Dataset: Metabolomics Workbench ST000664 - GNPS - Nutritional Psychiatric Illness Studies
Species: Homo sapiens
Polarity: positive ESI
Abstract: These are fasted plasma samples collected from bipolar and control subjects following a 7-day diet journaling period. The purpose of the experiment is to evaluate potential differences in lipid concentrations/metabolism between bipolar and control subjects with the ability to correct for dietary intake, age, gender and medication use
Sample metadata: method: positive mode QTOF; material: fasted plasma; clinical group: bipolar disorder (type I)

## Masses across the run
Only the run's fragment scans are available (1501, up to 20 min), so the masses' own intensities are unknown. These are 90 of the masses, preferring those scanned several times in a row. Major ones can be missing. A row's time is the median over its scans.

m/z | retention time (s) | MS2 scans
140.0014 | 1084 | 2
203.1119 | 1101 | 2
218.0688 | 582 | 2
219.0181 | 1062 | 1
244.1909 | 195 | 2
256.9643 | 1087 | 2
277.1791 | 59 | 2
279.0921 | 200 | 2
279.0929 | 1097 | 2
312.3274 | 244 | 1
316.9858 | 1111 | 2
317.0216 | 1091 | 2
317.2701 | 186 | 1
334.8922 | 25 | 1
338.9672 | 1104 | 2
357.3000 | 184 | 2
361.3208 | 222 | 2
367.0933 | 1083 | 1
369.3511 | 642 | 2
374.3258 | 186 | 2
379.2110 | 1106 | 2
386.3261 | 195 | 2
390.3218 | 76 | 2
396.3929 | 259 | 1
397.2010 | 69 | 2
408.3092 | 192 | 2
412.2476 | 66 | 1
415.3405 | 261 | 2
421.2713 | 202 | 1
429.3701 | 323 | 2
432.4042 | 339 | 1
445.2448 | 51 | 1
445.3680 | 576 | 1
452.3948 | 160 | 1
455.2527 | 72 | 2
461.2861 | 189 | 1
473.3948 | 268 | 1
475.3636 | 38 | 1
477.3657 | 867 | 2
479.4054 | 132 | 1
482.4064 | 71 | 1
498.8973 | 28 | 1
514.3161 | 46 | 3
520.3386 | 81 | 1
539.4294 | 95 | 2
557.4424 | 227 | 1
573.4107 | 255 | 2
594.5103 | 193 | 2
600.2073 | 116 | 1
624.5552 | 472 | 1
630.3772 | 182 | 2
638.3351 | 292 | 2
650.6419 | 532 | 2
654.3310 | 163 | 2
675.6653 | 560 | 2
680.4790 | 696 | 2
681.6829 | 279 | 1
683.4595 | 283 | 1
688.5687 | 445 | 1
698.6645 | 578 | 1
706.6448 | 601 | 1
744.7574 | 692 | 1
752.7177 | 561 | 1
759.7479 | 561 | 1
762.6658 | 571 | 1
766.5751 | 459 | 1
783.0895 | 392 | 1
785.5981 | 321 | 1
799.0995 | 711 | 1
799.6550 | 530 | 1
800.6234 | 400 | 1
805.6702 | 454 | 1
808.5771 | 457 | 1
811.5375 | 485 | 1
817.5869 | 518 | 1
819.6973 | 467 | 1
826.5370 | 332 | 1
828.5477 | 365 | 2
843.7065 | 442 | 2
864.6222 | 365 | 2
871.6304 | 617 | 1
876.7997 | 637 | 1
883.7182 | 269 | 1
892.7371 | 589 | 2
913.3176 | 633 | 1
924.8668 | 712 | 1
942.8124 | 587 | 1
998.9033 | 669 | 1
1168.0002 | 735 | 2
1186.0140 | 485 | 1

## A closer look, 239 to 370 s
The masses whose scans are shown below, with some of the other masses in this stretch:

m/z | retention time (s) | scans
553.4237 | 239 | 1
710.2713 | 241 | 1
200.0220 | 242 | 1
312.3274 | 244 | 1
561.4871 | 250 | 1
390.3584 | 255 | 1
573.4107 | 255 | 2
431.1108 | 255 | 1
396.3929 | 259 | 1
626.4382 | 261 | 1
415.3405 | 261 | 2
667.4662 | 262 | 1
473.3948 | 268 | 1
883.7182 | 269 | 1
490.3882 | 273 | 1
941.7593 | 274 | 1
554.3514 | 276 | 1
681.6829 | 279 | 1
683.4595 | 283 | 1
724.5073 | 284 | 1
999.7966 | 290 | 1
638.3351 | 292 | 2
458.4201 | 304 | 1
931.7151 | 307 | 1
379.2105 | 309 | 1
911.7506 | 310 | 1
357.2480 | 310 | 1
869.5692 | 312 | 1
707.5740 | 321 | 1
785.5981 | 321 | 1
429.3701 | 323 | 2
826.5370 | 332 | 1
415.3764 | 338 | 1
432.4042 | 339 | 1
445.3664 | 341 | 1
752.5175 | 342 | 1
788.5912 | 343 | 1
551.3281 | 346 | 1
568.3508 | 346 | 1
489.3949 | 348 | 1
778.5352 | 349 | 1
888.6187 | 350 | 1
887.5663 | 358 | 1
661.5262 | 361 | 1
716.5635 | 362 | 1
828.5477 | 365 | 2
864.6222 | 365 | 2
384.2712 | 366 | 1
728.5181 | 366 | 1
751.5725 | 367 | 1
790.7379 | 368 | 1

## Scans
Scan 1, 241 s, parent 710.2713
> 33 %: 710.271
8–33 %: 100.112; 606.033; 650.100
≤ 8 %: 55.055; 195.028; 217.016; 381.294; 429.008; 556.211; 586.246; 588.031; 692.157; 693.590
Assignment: By mass alone: 100.112 C6H14N+, 55.055 C4H7+.

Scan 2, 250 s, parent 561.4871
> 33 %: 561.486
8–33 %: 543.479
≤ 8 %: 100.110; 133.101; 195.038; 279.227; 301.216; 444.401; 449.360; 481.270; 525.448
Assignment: Tentative composition C36H65O4+. Confidence 0.86.
Annotated peaks:
  133.101: C10H13+
  301.216: C20H29O2+
  543.479: C36H63O3+ (loss of H2O)
  561.486: precursor

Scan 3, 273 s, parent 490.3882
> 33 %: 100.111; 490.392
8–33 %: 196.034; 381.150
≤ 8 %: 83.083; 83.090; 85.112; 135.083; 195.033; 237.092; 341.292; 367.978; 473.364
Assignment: Tentative composition C30H52NO4+. Confidence 0.56.
Annotated peaks:
  100.111: C6H14N+
  490.392: precursor

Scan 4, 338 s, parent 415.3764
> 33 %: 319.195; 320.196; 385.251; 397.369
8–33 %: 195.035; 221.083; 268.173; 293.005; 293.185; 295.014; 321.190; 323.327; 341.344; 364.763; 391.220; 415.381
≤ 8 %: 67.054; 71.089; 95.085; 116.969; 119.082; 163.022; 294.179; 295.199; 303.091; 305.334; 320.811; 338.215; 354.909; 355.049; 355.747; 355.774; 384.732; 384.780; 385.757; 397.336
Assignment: The ion is C25H51O4+. A better scan would help confirm this.

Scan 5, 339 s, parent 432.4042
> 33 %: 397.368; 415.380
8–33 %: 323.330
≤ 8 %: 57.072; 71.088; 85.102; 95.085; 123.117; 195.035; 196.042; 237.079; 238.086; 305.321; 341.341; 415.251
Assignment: Tentatively the lipid MG 22:0 (C25H50O4, [M+NH4]+). Confidence 0.66.
Annotated peaks:
  323.330: C22H43O+
  341.341: C22H45O2+ (loss of C3H9NO2)
  397.368: C25H49O3+ (loss of H2O + NH3)
  415.380: C25H51O4+ (loss of NH3)

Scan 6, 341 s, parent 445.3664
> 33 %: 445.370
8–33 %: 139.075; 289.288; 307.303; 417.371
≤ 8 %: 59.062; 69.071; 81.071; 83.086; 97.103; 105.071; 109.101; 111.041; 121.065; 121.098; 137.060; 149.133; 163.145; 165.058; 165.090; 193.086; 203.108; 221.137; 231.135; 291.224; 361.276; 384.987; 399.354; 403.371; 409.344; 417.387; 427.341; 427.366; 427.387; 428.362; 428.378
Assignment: The ion is C29H49O3+. A better scan would help confirm this.

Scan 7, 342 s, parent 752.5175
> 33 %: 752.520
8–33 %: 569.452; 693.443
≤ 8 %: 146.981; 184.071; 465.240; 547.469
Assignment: The ion is C40H76NNaO8P+. Confidence 0.99.
Annotated peaks:
  146.981: C2H5NaO4P+
  547.469: C33H64NaO4+
  752.520: precursor

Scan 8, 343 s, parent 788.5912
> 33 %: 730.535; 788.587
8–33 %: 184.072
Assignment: Tentative composition C42H83N3O8P+. Confidence 0.58.
Annotated peaks:
  730.535: C40H77NO8P+ (loss of C2H6N2)
  788.587: precursor
Chance of each structure for C42H82N3O8P [M+H]+:
  CCCCCCCCCCCCCCCC(=O)OCC(COP(=O)([O-])OCC[N+](C)(C)C)OC(=O)CCCCCCCCCCCCC1(CCCC)N=N1 14%
  CCCCCCCCCCCCCCCCCC(=O)OCC(COP(=O)([O-])OCC[N+](C)(C)C)OC(=O)CCCCCCCCCCC1(CCCC)N=N1 5%
  CCCCCCCCCCCCCCCCCC(=O)OCC(COP(=O)([O-])OCC[N+](C)(C)C)OC(=O)CCCCC1(CCCCCCCCCC)N=N1 3%
  something else 78%

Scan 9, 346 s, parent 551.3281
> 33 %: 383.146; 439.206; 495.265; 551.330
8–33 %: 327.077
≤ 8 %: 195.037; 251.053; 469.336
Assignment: Tentatively bis(2,4-ditert-butylphenyl) phenyl phosphate, CC(C)(C)c1ccc(OP(=O)(Oc2ccccc2)Oc2ccc(C(C)(C)C)cc2C(C)(C)C)c(C(C)(C)C)c1 (C34H47O4P, [M+H]+). Confidence 0.55.
Annotated peaks:
  327.077: C18H16O4P+
  439.206: C26H32O4P+
  495.265: C30H40O4P+ (loss of C4H8)
  551.330: precursor
Chance of each structure for C34H47O4P [M+H]+:
  bis(2,4-ditert-butylphenyl) phenyl phosphate, CC(C)(C)c1ccc(OP(=O)(Oc2ccccc2)Oc2ccc(C(C)(C)C)cc2C(C)(C)C)c(C(C)(C)C)c1 55%
  something else 45%

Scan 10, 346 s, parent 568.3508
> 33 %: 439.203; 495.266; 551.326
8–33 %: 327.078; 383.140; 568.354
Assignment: Elutes with scan 9, and together they fit one molecule, C34H47O4P, as [M+H]+ there and [M+NH4]+ here. So this ion is probably C34H51NO4P+.
Annotated peaks:
  327.078: C18H16O4P+
  383.140: C22H24O4P+
  439.203: C26H32O4P+
  495.266: C30H40O4P+ (loss of C4H11N)
  568.354: precursor
Chance of each structure for C34H47O4P [M+NH4]+:
  bis(2,4-ditert-butylphenyl) phenyl phosphate, CC(C)(C)c1ccc(OP(=O)(Oc2ccccc2)Oc2ccc(C(C)(C)C)cc2C(C)(C)C)c(C(C)(C)C)c1 22%
  CC(C)(C)c1ccc(OP(=O)(Oc2ccc(C(C)(C)C)cc2)Oc2ccc(C(C)(C)C)cc2C(C)(C)C)cc1 (in silico) 12%
  something else 66%

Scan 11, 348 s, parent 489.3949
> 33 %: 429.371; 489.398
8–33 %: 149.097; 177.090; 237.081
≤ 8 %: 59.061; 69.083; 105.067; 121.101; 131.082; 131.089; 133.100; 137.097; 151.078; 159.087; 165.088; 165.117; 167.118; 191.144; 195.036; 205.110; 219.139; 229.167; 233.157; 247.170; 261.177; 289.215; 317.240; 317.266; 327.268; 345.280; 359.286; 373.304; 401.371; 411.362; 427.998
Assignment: Tentative composition C31H53O4+. A better scan would help confirm this.

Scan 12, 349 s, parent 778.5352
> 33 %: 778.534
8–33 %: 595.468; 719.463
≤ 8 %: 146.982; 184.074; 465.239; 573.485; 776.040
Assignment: Tentative composition C42H78NNaO8P+. Confidence 0.51.
Annotated peaks:
  146.982: C2H5NaO4P+
  573.485: C35H66NaO4+
  719.463: C39H69NaO8P+ (loss of C3H9N)
  778.534: precursor

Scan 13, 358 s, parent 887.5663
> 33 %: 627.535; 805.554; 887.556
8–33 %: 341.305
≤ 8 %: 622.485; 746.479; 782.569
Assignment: Tentatively the lipid PI 38:4 (C47H83O13P, [M+H]+). Confidence 0.58.
Annotated peaks:
  341.305: C21H41O3+
  627.535: C41H71O4+
  887.556: precursor

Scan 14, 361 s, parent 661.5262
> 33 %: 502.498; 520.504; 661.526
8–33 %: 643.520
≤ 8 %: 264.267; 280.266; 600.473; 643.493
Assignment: Probably PE-Cer 34:1;O2, C36H73N2O6P, as [M+H]+. Confidence 0.73.
Annotated peaks:
  502.498: C34H64NO+
  600.473: C34H67NO5P+ (loss of C2H7NO)
  643.520: C36H72N2O5P+ (loss of H2O)
  661.526: precursor

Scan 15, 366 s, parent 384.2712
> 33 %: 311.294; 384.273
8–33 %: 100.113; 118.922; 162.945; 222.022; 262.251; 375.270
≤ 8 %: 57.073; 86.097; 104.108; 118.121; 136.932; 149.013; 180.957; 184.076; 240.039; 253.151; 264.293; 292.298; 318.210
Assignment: By mass alone: 100.113 C6H14N+, 86.097 C5H12N+.

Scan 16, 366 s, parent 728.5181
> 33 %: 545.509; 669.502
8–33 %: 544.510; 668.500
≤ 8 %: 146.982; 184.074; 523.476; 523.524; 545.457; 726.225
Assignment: Tentative composition C38H76NNaO8P+. A better scan would help confirm this.

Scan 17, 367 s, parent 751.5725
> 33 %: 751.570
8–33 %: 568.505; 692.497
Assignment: C41H81N2NaO6P+; most likely C41H81N2O6P as [M+Na]+. No structure assigned. Confidence 0.96.
Annotated peaks:
  692.497: C38H72NNaO6P+ (loss of C3H9N)
  751.570: precursor

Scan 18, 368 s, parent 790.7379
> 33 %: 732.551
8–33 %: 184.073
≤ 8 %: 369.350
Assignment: Tentative composition C54H96NO2+. Much of the strong signal is not assigned to this ion.

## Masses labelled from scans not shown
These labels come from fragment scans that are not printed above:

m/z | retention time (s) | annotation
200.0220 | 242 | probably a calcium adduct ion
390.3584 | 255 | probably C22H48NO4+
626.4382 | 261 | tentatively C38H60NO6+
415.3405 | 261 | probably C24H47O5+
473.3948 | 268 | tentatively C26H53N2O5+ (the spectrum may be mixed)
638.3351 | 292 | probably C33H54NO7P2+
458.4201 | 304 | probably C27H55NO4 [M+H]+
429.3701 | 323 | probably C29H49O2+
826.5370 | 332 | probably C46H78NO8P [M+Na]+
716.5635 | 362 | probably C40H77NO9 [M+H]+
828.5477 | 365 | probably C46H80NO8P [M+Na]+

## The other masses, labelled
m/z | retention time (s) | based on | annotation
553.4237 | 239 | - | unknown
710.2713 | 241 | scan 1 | unknown
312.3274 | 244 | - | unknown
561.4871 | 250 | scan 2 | tentatively C36H65O4+
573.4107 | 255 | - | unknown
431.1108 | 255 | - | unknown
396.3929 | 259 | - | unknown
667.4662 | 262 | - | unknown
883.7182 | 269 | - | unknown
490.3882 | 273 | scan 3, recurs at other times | tentatively C30H52NO4+ (perhaps background, or a peak's tail)
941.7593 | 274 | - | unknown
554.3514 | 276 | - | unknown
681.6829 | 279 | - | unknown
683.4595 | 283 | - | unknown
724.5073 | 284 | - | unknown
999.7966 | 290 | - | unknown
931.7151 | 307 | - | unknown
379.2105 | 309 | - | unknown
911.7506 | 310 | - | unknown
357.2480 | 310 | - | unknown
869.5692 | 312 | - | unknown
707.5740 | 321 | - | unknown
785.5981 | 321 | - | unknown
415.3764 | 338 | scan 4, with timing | probably [M+H]+ of the molecule that gives 432.4042 (tentatively MG 22:0)
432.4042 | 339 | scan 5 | tentatively MG 22:0, C25H50O4 [M+NH4]+
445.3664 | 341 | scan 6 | probably C29H49O3+
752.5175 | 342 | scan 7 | C40H76NNaO8P+
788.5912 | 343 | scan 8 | tentatively C42H83N3O8P+
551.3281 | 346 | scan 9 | tentatively bis(2,4-ditert-butylphenyl) phenyl phosphate, C34H47O4P [M+H]+, usually a lab contaminant
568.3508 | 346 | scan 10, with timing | probably [M+NH4]+ of the molecule that gives 551.3281 (tentatively bis(2,4-ditert-butylphenyl) phenyl phosphate), usually a lab contaminant
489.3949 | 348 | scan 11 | tentatively C31H53O4+
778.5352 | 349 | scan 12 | tentatively C42H78NNaO8P+
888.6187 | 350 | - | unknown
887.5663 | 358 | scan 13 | tentatively PI 38:4, C47H83O13P [M+H]+
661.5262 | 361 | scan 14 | likely PE-Cer 34:1;O2, C36H73N2O6P [M+H]+
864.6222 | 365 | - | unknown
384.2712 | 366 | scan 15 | unknown
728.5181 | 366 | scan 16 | tentatively C38H76NNaO8P+
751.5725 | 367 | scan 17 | probably C41H81N2O6P [M+Na]+
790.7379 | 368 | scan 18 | tentatively C54H96NO2+ (the spectrum may be mixed)

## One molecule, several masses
- At 339 s, 2 masses probably come from one molecule, tentatively MG 22:0 (C25H50O4): 432.4042 [M+NH4]+ and 415.3764 [M+H]+.
- At 346 s, 2 masses probably come from one molecule, tentatively bis(2,4-ditert-butylphenyl) phenyl phosphate (C34H47O4P), usually a lab contaminant: 551.3281 [M+H]+ and 568.3508 [M+NH4]+.